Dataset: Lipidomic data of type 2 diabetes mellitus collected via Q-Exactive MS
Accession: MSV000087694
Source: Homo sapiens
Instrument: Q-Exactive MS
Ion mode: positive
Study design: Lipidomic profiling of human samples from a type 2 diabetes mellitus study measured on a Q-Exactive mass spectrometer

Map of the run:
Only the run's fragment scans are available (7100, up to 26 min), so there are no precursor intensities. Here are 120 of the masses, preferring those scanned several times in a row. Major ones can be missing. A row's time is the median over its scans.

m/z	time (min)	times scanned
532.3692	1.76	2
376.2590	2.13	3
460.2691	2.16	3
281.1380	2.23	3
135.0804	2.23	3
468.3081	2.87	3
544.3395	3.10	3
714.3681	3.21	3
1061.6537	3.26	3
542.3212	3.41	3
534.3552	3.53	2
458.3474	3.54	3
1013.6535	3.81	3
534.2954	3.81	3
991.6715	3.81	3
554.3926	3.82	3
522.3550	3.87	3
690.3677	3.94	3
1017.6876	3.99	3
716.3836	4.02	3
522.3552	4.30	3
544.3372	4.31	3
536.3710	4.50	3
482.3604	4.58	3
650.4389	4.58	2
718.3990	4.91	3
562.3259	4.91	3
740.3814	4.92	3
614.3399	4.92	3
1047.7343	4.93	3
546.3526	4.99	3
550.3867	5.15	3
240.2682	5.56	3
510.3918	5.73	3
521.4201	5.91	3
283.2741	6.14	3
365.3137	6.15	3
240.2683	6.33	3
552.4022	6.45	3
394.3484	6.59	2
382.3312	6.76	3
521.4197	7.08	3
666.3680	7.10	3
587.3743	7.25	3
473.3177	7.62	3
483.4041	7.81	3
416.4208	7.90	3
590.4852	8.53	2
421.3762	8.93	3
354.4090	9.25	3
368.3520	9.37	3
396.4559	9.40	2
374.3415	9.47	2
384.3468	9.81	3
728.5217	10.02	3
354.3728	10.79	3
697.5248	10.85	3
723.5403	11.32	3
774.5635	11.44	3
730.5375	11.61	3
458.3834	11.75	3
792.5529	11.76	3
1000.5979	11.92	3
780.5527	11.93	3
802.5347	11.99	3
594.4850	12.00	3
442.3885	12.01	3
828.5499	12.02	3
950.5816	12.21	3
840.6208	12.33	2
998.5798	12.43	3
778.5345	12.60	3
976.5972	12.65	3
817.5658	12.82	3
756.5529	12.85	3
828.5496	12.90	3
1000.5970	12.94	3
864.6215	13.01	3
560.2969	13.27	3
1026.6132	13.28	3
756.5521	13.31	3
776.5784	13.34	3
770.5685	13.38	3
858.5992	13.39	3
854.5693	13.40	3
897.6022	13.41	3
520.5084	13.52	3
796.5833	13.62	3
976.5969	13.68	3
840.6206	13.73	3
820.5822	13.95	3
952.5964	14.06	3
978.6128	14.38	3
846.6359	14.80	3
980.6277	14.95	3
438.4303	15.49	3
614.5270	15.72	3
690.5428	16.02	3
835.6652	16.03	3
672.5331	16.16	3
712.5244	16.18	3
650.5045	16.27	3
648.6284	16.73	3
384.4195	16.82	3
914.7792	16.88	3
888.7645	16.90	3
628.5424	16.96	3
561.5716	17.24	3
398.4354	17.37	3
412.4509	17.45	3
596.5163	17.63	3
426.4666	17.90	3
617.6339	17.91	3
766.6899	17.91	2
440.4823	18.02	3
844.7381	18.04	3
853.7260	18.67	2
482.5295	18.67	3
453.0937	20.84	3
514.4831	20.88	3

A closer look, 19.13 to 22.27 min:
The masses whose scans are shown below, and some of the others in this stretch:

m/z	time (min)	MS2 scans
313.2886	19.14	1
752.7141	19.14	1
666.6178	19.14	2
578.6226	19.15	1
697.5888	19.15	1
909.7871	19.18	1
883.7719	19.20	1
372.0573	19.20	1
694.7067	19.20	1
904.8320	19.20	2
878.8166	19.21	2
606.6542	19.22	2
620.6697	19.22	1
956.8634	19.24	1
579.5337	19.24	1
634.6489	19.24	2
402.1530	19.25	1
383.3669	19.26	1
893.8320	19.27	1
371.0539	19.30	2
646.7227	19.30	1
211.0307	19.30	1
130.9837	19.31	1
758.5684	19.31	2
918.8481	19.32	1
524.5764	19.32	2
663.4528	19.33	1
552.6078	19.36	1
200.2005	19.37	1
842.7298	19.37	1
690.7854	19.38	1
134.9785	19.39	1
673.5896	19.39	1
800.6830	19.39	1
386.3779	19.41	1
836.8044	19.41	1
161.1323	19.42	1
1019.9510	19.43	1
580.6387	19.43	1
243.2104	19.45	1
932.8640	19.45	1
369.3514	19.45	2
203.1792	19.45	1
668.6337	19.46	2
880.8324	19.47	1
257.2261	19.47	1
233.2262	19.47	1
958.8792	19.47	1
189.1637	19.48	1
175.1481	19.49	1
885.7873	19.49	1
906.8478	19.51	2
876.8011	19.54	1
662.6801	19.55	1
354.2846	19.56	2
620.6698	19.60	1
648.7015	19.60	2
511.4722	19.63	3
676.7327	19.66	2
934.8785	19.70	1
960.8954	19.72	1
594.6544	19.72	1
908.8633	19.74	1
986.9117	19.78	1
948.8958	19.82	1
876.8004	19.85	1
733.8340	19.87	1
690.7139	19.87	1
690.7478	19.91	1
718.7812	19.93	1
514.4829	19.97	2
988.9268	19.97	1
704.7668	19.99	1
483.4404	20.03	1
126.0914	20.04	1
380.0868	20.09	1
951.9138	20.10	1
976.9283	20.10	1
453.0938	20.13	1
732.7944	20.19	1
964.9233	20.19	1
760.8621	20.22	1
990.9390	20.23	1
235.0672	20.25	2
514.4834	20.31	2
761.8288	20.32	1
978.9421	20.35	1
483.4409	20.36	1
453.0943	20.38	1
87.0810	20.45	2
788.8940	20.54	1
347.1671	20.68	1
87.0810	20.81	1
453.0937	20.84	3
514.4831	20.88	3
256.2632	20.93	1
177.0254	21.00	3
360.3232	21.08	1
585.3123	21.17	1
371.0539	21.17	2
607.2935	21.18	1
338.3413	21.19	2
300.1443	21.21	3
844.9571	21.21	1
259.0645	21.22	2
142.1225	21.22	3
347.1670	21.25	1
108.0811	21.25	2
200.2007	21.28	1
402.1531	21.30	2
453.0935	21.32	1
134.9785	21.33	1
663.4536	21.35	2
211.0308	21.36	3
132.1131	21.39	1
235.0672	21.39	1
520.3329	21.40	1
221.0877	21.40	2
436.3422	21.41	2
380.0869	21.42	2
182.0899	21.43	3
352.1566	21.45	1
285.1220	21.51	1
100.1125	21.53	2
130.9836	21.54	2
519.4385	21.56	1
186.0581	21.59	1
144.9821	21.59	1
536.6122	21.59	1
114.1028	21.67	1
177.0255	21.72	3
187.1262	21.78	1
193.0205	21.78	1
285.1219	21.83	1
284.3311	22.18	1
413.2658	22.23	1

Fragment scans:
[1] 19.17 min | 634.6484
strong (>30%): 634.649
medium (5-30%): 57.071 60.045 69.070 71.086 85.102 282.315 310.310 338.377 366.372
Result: Best ion formula, uncertain: C42H84NO2+.

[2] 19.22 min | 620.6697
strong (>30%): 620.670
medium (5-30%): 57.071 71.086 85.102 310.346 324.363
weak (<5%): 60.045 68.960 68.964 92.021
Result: Low-mass fragments fit 85.102 C6H13+, 71.086 C5H11+. No confident formula. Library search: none.

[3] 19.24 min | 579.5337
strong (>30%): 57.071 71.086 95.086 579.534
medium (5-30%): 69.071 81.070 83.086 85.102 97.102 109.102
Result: Ion C37H71O4+, likely [M+H-H2O]+ of C37H72O5; structure open. Confidence 0.86. Likely class: Glycerolipids.
Annotated peaks:
579.534 = precursor
109.102 = C8H13+
97.102 = C7H13+
95.086 = C7H11+
85.102 = C6H13+
83.086 = C6H11+
81.070 = C6H9+
71.086 = C5H11+
69.071 = C5H9+
57.071 = C4H9+

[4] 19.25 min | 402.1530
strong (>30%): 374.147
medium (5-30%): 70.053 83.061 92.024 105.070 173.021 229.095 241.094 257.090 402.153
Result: Low-mass fragments fit 105.070 C8H9+, 83.061 C4H7N2+. No confident formula. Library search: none.

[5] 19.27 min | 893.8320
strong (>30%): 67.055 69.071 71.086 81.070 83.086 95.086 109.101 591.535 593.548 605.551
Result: Best ion formula, uncertain: C56H110NO6+.

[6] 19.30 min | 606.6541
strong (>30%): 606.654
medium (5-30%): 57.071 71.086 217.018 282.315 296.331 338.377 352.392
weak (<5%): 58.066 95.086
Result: Low-mass fragments fit 95.086 C7H11+, 71.086 C5H11+. No confident formula. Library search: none.

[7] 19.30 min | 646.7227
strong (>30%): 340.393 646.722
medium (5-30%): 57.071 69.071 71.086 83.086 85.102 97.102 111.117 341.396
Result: Low-mass fragments fit 111.117 C8H15+, 97.102 C7H13+, 85.102 C6H13+, 83.086 C6H11+, 71.086 C5H11+, 69.071 C5H9+. No confident formula. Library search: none.

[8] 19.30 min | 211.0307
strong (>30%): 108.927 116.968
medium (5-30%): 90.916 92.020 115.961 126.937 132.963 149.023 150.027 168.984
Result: Likely inorganic or metal-containing ion. Confidence 0.80.

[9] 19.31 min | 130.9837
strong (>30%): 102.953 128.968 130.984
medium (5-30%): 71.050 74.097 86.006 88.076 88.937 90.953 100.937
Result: Precursor loses C2H4 to 102.953, C3H6 to 88.937. No confident formula. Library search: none.

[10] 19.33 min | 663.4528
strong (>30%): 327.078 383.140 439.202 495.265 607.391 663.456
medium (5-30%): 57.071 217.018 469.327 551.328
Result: Ion formula C42H64O4P+; adduct and structure open.

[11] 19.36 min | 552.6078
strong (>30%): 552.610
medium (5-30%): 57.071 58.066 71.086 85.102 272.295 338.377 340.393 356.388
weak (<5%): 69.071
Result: Ion C37H78NO+, likely [M]+ of C37H78NO; structure open.

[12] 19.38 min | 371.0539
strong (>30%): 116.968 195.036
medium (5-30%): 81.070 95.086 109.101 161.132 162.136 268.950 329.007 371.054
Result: Likely metal adduct ion. Confidence 0.78.

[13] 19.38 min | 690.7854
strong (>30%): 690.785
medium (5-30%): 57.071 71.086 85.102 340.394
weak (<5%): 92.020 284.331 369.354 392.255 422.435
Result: Best ion formula, uncertain: C48H100N+. Confidence 0.82.
Annotated peaks:
690.785 = precursor
340.394 = C23H50N+
85.102 = C6H13+
71.086 = C5H11+
57.071 = C4H9+

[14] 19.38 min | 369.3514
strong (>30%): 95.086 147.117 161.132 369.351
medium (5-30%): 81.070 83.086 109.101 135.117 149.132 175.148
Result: Ion formula C27H45+; adduct and structure open. Confidence 1.00.
Annotated peaks:
369.351 = precursor
175.148 = C13H19+
161.132 = C12H17+
149.132 = C11H17+
147.117 = C11H15+
135.117 = C10H15+
109.101 = C8H13+
95.086 = C7H11+
83.086 = C6H11+
81.070 = C6H9+
Ranked candidates:
0.18 Cholestan-3-One, CC(C)CCCC(C)C1CCC2C3CCC4CC(=O)CCC4(C)C3CCC12C as [M+H-H2O]+
0.07 5-beta-cholestan-3-beta,6-beta-diol, CC(C)CCCC(C)C1CCC2C3CC(O)C4CC(O)CCC4(C)C3CCC12C as [M+H-2H2O]+
0.06 5beta-cholestane-3alpha,7alpha-diol, CC(C)CCCC(C)C1CCC2C3C(O)CC4CC(O)CCC4(C)C3CCC12C as [M+H-2H2O]+
0.06 5alpha-Hydroxycholesterol, CC(C)CCCC(C)C1CCC2C3CCC4(O)CC(O)CCC4(C)C3CCC12C as [M+H-2H2O]+
0.05 CC(C)CCCC(C)C1CCC2C3CCC4CC(O)CC(O)C4(C)C3CCC12C as [M+H-2H2O]+
0.58 something else

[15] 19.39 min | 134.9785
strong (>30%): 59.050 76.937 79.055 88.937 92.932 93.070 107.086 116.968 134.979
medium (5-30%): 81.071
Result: Likely inorganic or metal-containing ion. A better scan would help confirm this. Confidence 0.78.

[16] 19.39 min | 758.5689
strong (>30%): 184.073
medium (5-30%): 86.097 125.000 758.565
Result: phosphatidylcholine; PC 34:2; C42H80NO8P; [M+H]+.
Annotated peaks:
758.565 = precursor
184.073 = C5H15NO4P+
125.000 = C2H6O4P+
86.097 = C5H12N+

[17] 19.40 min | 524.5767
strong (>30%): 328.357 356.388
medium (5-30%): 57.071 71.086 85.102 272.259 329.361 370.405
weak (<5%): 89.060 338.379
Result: Ion formula C35H74NO+; adduct and structure open. Confidence 0.94.
Annotated peaks:
370.405 = C24H52NO+
328.357 = C21H46NO+
85.102 = C6H13+
71.086 = C5H11+
57.071 = C4H9+

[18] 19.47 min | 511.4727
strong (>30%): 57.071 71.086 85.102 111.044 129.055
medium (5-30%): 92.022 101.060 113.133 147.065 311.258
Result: Ion formula C32H63O4+; adduct and structure open. Confidence 0.99.
Annotated peaks:
311.258 = C19H35O3+
147.065 = C6H11O4+
129.055 = C6H9O3+
113.133 = C8H17+
111.044 = C6H7O2+
101.060 = C5H9O2+
85.102 = C6H13+
71.086 = C5H11+
57.071 = C4H9+

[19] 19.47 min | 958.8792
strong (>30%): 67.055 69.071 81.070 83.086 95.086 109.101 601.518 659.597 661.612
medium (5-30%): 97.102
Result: [M+NH4]+ of TG 58:3, C61H112O6 (rule-based lipid annotation). Sum composition; the individual chains are not resolved.
Annotated peaks:
659.597 = C43H79O4+
109.101 = C8H13+
97.102 = C7H13+
95.086 = C7H11+
83.086 = C6H11+
81.070 = C6H9+
69.071 = C5H9+
67.055 = C5H7+

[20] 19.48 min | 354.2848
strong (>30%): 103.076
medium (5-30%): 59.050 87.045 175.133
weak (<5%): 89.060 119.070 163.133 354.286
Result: Ion C17H40NO6+, likely [M+NH4]+ of C17H36O6; structure open. Confidence 0.95.
Annotated peaks:
354.286 = precursor
175.133 = C9H19O3+
163.133 = C8H19O3+
103.076 = C5H11O2+
87.045 = C4H7O2+
59.050 = C3H7O+
Ranked candidates for C17H36O6 [M+NH4]+:
0.42 CCCCOCCOCCOCOCCOCCOCCCC
0.58 something else

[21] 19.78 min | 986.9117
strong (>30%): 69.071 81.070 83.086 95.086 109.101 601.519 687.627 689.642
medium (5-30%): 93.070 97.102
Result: Level 3: TG 60:3 | C63H116O6 | [M+NH4]+. Sum composition; the individual chains are not resolved.
Annotated peaks:
601.519 = C39H69O4+
109.101 = C8H13+
97.102 = C7H13+
95.086 = C7H11+
93.070 = C7H9+
83.086 = C6H11+
81.070 = C6H9+
69.071 = C5H9+

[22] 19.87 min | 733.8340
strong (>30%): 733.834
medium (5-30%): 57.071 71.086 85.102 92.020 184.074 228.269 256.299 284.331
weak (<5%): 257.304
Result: Low-mass fragments fit 85.102 C6H13+, 71.086 C5H11+. No confident formula. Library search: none.

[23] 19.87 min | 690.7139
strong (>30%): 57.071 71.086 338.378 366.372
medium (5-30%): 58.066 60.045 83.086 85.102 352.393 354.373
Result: Low-mass fragments fit 85.102 C6H13+, 83.086 C6H11+, 71.086 C5H11+, 58.066 C3H8N+. No confident formula. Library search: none.

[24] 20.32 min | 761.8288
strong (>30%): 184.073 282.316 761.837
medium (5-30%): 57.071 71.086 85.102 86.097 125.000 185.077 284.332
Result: Low-mass fragments fit 86.097 C5H12N+, 85.102 C6H13+, 71.086 C5H11+, 57.071 C4H9+. No confident formula. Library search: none.

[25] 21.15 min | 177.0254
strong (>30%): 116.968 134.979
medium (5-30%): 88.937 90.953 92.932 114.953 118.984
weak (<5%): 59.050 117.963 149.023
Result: Likely inorganic or metal-containing ion. Confidence 0.80.

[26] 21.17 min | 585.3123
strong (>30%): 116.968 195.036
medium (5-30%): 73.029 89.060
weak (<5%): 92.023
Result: Low-mass fragments fit 89.060 C4H9O2+, 73.029 C3H5O2+. No confident formula. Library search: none.

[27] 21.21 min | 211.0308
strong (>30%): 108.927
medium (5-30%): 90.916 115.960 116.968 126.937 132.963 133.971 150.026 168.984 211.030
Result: Likely inorganic or metal-containing ion. Confidence 0.80.

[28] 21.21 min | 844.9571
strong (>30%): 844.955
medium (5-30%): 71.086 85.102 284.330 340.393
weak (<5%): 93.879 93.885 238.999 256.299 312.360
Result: Low-mass fragments fit 85.102 C6H13+, 71.086 C5H11+. No confident formula. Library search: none.

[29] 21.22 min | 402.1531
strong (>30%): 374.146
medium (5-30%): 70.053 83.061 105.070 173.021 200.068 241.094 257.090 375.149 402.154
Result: Low-mass fragments fit 105.070 C8H9+, 83.061 C4H7N2+. Formula candidates: C15H22ClN9NaO+, score 0.36. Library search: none.

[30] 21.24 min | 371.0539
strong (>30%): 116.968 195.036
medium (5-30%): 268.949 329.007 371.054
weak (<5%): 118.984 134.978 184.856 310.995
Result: Likely metal adduct ion. Confidence 0.78.

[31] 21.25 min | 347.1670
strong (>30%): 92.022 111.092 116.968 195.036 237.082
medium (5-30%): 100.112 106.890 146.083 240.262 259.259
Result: Low-mass fragments fit 111.092 C6H11N2+, 100.112 C6H14N+. No confident formula. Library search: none.

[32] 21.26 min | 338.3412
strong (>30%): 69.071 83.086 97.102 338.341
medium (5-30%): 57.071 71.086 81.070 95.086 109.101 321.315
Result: Ion C22H44NO+, likely [M+H]+ of C22H43NO; structure open. Confidence 0.94.
Annotated peaks:
338.341 = precursor
109.101 = C8H13+
97.102 = C7H13+
95.086 = C7H11+
83.086 = C6H11+
81.070 = C6H9+
71.086 = C5H11+
69.071 = C5H9+
57.071 = C4H9+

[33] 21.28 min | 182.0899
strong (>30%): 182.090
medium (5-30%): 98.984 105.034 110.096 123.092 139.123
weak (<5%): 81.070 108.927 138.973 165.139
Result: Ion formula C6H13N3NaO2+; adduct and structure open. This ion alone may not settle the call.

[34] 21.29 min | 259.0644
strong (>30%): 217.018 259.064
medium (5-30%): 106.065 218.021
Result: Precursor loses C3H6 to 217.018. Low-mass fragments fit 106.065 C7H8N+. No confident formula. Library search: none.

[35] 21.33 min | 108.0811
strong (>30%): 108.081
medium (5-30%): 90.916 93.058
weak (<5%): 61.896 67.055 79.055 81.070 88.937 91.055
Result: Ion C7H10N+, likely [M+H]+ of C7H9N; structure open.

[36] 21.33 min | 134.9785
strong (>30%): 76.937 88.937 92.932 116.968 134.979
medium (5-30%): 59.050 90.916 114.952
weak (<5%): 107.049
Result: Likely inorganic or metal-containing ion. Confidence 0.80.

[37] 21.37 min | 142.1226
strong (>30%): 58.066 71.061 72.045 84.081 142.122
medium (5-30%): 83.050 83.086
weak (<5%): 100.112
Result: Ion formula C8H16NO+; adduct and structure open. Confidence 1.00.
Annotated peaks:
142.122 = precursor
84.081 = C5H10N+
83.086 = C6H11+
83.050 = C5H7O+
72.045 = C3H6NO+
58.066 = C3H8N+

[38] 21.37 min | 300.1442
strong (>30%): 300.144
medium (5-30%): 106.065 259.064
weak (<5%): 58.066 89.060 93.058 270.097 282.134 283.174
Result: Precursor loses H2O to 282.134. Low-mass fragments fit 106.065 C7H8N+, 58.066 C3H8N+. No confident formula. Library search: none.

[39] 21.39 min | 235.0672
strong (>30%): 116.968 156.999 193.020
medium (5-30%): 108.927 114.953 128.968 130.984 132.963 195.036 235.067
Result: Precursor loses C3H6 to 193.020. No confident formula. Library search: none.

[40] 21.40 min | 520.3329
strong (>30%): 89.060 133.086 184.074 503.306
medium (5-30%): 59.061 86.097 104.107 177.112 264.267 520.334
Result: Low-mass fragments fit 133.086 C6H13O3+, 104.107 C5H14NO+, 89.060 C4H9O2+, 86.097 C5H12N+. Commonly read as 133.086 (polyethylene glycol unit), 89.060 (polyethylene glycol unit), though other structures fit. No confident formula. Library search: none.

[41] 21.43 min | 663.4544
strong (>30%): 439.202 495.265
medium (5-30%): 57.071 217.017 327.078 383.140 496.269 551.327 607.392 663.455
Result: Ion formula C42H64O4P+; adduct and structure open.

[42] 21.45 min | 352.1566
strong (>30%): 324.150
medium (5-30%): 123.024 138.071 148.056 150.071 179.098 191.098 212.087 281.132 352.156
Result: No confident formula. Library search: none.

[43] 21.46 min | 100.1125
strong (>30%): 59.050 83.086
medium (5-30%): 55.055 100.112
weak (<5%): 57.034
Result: Ion formula C6H14N+; adduct and structure open.

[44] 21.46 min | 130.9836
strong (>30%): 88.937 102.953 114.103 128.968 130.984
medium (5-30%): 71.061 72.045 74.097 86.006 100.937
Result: Precursor loses C2H4 to 102.953, C3H6 to 88.937. No confident formula. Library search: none.

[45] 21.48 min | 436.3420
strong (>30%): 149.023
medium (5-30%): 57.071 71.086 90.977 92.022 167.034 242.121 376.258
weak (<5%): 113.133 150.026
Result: Ion C26H46NO4+, likely [M+NH4]+ of C26H42O4; structure open. A better scan would help confirm this. Confidence 0.85.
Annotated peaks:
167.034 = C8H7O4+
149.023 = C8H5O3+
71.086 = C5H11+
57.071 = C4H9+

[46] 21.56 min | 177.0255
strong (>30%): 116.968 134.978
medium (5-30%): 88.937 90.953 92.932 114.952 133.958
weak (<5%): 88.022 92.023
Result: Likely inorganic or metal-containing ion. Confidence 0.80.

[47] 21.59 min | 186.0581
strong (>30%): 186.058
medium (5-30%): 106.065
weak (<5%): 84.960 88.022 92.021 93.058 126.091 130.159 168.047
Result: Best ion formula, uncertain: C8H12NO2S+. Confidence 0.62.
Annotated peaks:
186.058 = precursor
168.047 = C8H10NOS+
126.091 = C7H12NO+
106.065 = C7H8N+
93.058 = C6H7N+•
88.022 = C3H6NS+

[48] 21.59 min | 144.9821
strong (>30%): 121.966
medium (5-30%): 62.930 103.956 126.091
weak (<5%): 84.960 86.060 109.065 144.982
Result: Likely inorganic or metal-containing ion. A better scan would help confirm this. Confidence 0.78.

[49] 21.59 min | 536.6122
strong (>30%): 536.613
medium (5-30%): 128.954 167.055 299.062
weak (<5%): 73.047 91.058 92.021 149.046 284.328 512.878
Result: Likely siloxane background ion. Confidence 0.95.

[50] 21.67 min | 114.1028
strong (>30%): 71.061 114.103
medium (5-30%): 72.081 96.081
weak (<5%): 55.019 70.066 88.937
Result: Ion C5H12N3+, likely [M+H]+ of C5H11N3; structure open. Confidence 0.72.
Annotated peaks:
114.103 = precursor
72.081 = C4H10N+
71.061 = C3H7N2+

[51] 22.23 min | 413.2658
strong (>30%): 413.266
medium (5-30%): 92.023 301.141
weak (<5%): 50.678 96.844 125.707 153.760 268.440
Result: Ion C24H38NaO4+, likely [M+Na]+ of C24H38O4; structure open. Confidence 0.87. Likely class: Benzene and substituted derivatives. A better scan would help confirm this.
Annotated peaks:
413.266 = precursor
301.141 = C16H22NaO4+
Ranked candidates for C24H38O4 [M+Na]+:
0.43 Dioctyl Phthalate, CCCCCCCCOC(=O)c1ccccc1C(=O)OCCCCCCCC
0.10 Diisooctyl phthalate, CC(C)CCCCCOC(=O)c1ccccc1C(=O)OCCCCCC(C)C
0.05 CCCCCCC(C)OC(=O)c1ccccc1C(=O)OC(C)CCCCCC
0.03 bis(2-methylheptyl) benzene-1,2-dicarboxylate, CCCCCC(C)COC(=O)c1ccccc1C(=O)OCC(C)CCCCC
0.39 something else

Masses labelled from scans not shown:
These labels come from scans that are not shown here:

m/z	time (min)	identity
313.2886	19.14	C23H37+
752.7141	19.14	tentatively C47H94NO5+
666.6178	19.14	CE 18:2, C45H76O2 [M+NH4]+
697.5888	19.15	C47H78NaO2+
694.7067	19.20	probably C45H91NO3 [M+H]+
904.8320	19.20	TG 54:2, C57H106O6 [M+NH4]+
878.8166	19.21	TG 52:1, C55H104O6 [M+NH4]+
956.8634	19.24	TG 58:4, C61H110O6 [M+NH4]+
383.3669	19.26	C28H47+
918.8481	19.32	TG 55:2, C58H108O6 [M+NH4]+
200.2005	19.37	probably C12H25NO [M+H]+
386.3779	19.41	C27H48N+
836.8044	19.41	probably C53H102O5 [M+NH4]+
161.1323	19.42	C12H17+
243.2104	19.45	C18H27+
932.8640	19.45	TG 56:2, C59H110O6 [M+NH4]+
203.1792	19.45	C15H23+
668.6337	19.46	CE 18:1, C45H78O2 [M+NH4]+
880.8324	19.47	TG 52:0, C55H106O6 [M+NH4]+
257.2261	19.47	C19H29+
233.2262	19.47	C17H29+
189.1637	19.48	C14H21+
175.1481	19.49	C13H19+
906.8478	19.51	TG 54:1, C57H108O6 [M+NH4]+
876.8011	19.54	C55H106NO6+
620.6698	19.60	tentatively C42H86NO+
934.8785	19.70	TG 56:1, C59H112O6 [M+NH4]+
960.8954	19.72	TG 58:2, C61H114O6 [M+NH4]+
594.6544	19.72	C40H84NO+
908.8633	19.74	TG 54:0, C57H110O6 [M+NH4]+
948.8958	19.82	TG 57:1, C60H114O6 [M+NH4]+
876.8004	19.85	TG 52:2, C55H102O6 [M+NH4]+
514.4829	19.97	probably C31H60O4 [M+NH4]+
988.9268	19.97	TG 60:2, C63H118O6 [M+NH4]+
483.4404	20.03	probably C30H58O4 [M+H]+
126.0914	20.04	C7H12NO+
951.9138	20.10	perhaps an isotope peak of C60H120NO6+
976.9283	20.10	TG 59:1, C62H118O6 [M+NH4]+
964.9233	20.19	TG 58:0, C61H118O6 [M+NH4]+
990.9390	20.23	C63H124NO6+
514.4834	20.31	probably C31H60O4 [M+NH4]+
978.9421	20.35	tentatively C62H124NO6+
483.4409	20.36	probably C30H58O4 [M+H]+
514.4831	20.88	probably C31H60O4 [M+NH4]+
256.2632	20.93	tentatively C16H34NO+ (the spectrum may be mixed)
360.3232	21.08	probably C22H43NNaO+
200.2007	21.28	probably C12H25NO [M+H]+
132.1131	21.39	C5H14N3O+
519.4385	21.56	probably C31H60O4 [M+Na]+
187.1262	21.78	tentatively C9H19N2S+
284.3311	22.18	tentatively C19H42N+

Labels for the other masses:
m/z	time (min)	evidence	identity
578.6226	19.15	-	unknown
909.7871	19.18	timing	probably [M+Na]+ of the molecule that gives 904.8320 (TG 54:2)
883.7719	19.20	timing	probably [M+Na]+ of the molecule that gives 878.8166 (TG 52:1)
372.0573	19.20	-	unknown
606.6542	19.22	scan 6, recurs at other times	unknown (perhaps background, or a peak's tail)
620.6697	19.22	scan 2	unknown
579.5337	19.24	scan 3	probably C37H72O5 [M+H-H2O]+
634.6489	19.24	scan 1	tentatively C42H84NO2+
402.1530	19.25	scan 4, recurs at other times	unknown (perhaps background, or a peak's tail)
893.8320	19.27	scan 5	perhaps an isotope peak of C56H110NO6+
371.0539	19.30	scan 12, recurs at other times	probably a metal adduct ion (perhaps background, or a peak's tail)
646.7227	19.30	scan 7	unknown
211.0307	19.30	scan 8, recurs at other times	probably an inorganic or metal-containing ion (perhaps background, or a peak's tail)
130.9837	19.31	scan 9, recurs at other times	unknown (perhaps background, or a peak's tail)
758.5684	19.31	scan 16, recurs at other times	PC 34:2, C42H80NO8P [M+H]+ (perhaps background, or a peak's tail)
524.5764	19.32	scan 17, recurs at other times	C35H74NO+ (perhaps background, or a peak's tail)
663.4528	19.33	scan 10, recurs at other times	probably C42H64O4P+ (perhaps background, or a peak's tail)
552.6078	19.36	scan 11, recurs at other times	probably C37H78NO [M]+ (perhaps background, or a peak's tail)
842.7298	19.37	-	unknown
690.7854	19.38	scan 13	tentatively C48H100N+
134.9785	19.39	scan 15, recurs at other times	probably an inorganic or metal-containing ion (perhaps background, or a peak's tail)
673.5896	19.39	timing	probably [M+Na]+ of the molecule that gives 668.6337 (CE 18:1)
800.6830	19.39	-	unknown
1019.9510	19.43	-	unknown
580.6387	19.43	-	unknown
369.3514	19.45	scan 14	C27H45+
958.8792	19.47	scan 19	TG 58:3, C61H112O6 [M+NH4]+
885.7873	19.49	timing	probably [M+Na]+ of the molecule that gives 880.8324 (TG 52:0)
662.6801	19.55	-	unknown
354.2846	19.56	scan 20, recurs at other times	probably C17H36O6 [M+NH4]+ (perhaps background, or a peak's tail)
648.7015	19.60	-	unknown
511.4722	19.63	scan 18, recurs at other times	C32H63O4+ (perhaps background, or a peak's tail)
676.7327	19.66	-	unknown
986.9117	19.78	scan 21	TG 60:3, C63H116O6 [M+NH4]+
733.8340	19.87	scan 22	unknown
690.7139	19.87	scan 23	unknown
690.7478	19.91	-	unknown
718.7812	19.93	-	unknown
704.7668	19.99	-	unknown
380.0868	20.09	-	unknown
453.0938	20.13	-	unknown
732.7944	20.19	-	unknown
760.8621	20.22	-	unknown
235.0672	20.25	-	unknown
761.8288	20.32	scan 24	unknown
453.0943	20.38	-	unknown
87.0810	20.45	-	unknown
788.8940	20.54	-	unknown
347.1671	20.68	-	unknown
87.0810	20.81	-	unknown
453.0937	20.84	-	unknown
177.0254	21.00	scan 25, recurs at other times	probably an inorganic or metal-containing ion (perhaps background, or a peak's tail)
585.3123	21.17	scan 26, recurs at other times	unknown (perhaps background, or a peak's tail)
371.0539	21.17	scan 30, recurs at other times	probably a metal adduct ion (perhaps background, or a peak's tail)
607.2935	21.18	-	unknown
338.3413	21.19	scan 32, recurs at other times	probably C22H43NO [M+H]+ (perhaps background, or a peak's tail)
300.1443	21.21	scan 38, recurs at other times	unknown (perhaps background, or a peak's tail)
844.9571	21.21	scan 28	unknown
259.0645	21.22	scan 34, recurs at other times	unknown (perhaps background, or a peak's tail)
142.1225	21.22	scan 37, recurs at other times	C8H16NO+ (perhaps background, or a peak's tail)
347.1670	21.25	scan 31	unknown
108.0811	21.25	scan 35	probably C7H9N [M+H]+
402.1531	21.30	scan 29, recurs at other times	unknown (perhaps background, or a peak's tail)
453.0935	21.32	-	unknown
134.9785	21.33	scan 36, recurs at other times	probably an inorganic or metal-containing ion (perhaps background, or a peak's tail)
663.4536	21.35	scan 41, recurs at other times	probably C42H64O4P+ (perhaps background, or a peak's tail)
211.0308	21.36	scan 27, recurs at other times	probably an inorganic or metal-containing ion (perhaps background, or a peak's tail)
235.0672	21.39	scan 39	unknown
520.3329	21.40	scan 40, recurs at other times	unknown (perhaps background, or a peak's tail)
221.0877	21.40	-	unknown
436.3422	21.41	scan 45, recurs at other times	probably C26H42O4 [M+NH4]+ (perhaps background, or a peak's tail)
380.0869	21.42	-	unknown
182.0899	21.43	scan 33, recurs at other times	probably C6H13N3NaO2+ (perhaps background, or a peak's tail)
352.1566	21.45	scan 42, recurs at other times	unknown (perhaps background, or a peak's tail)
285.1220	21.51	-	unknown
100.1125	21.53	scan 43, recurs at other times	probably C6H14N+ (perhaps background, or a peak's tail)
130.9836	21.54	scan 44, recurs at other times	unknown (perhaps background, or a peak's tail)
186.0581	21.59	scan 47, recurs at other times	tentatively C8H12NO2S+ (perhaps background, or a peak's tail)
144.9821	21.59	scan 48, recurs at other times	probably an inorganic or metal-containing ion (perhaps background, or a peak's tail)
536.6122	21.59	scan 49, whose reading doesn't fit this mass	unknown
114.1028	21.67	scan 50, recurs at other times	probably C5H11N3 [M+H]+ (perhaps background, or a peak's tail)
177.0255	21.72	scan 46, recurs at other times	probably an inorganic or metal-containing ion (perhaps background, or a peak's tail)
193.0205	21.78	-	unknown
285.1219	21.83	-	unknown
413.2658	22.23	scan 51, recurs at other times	probably C24H38O4 [M+Na]+ (perhaps background, or a peak's tail)

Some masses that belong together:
- At 19.20 min, 2 masses probably come from one molecule, TG 54:2 (C57H106O6): 904.8320 [M+NH4]+ and 909.7871 [M+Na]+.
- At 19.21 min, 2 masses probably come from one molecule, TG 52:1 (C55H104O6): 878.8166 [M+NH4]+ and 883.7719 [M+Na]+.
- At 19.46 min, 2 masses probably come from one molecule, CE 18:1 (C45H78O2): 668.6337 [M+NH4]+ and 673.5896 [M+Na]+.
- At 19.47 min, 2 masses probably come from one molecule, TG 52:0 (C55H106O6): 880.8324 [M+NH4]+ and 885.7873 [M+Na]+.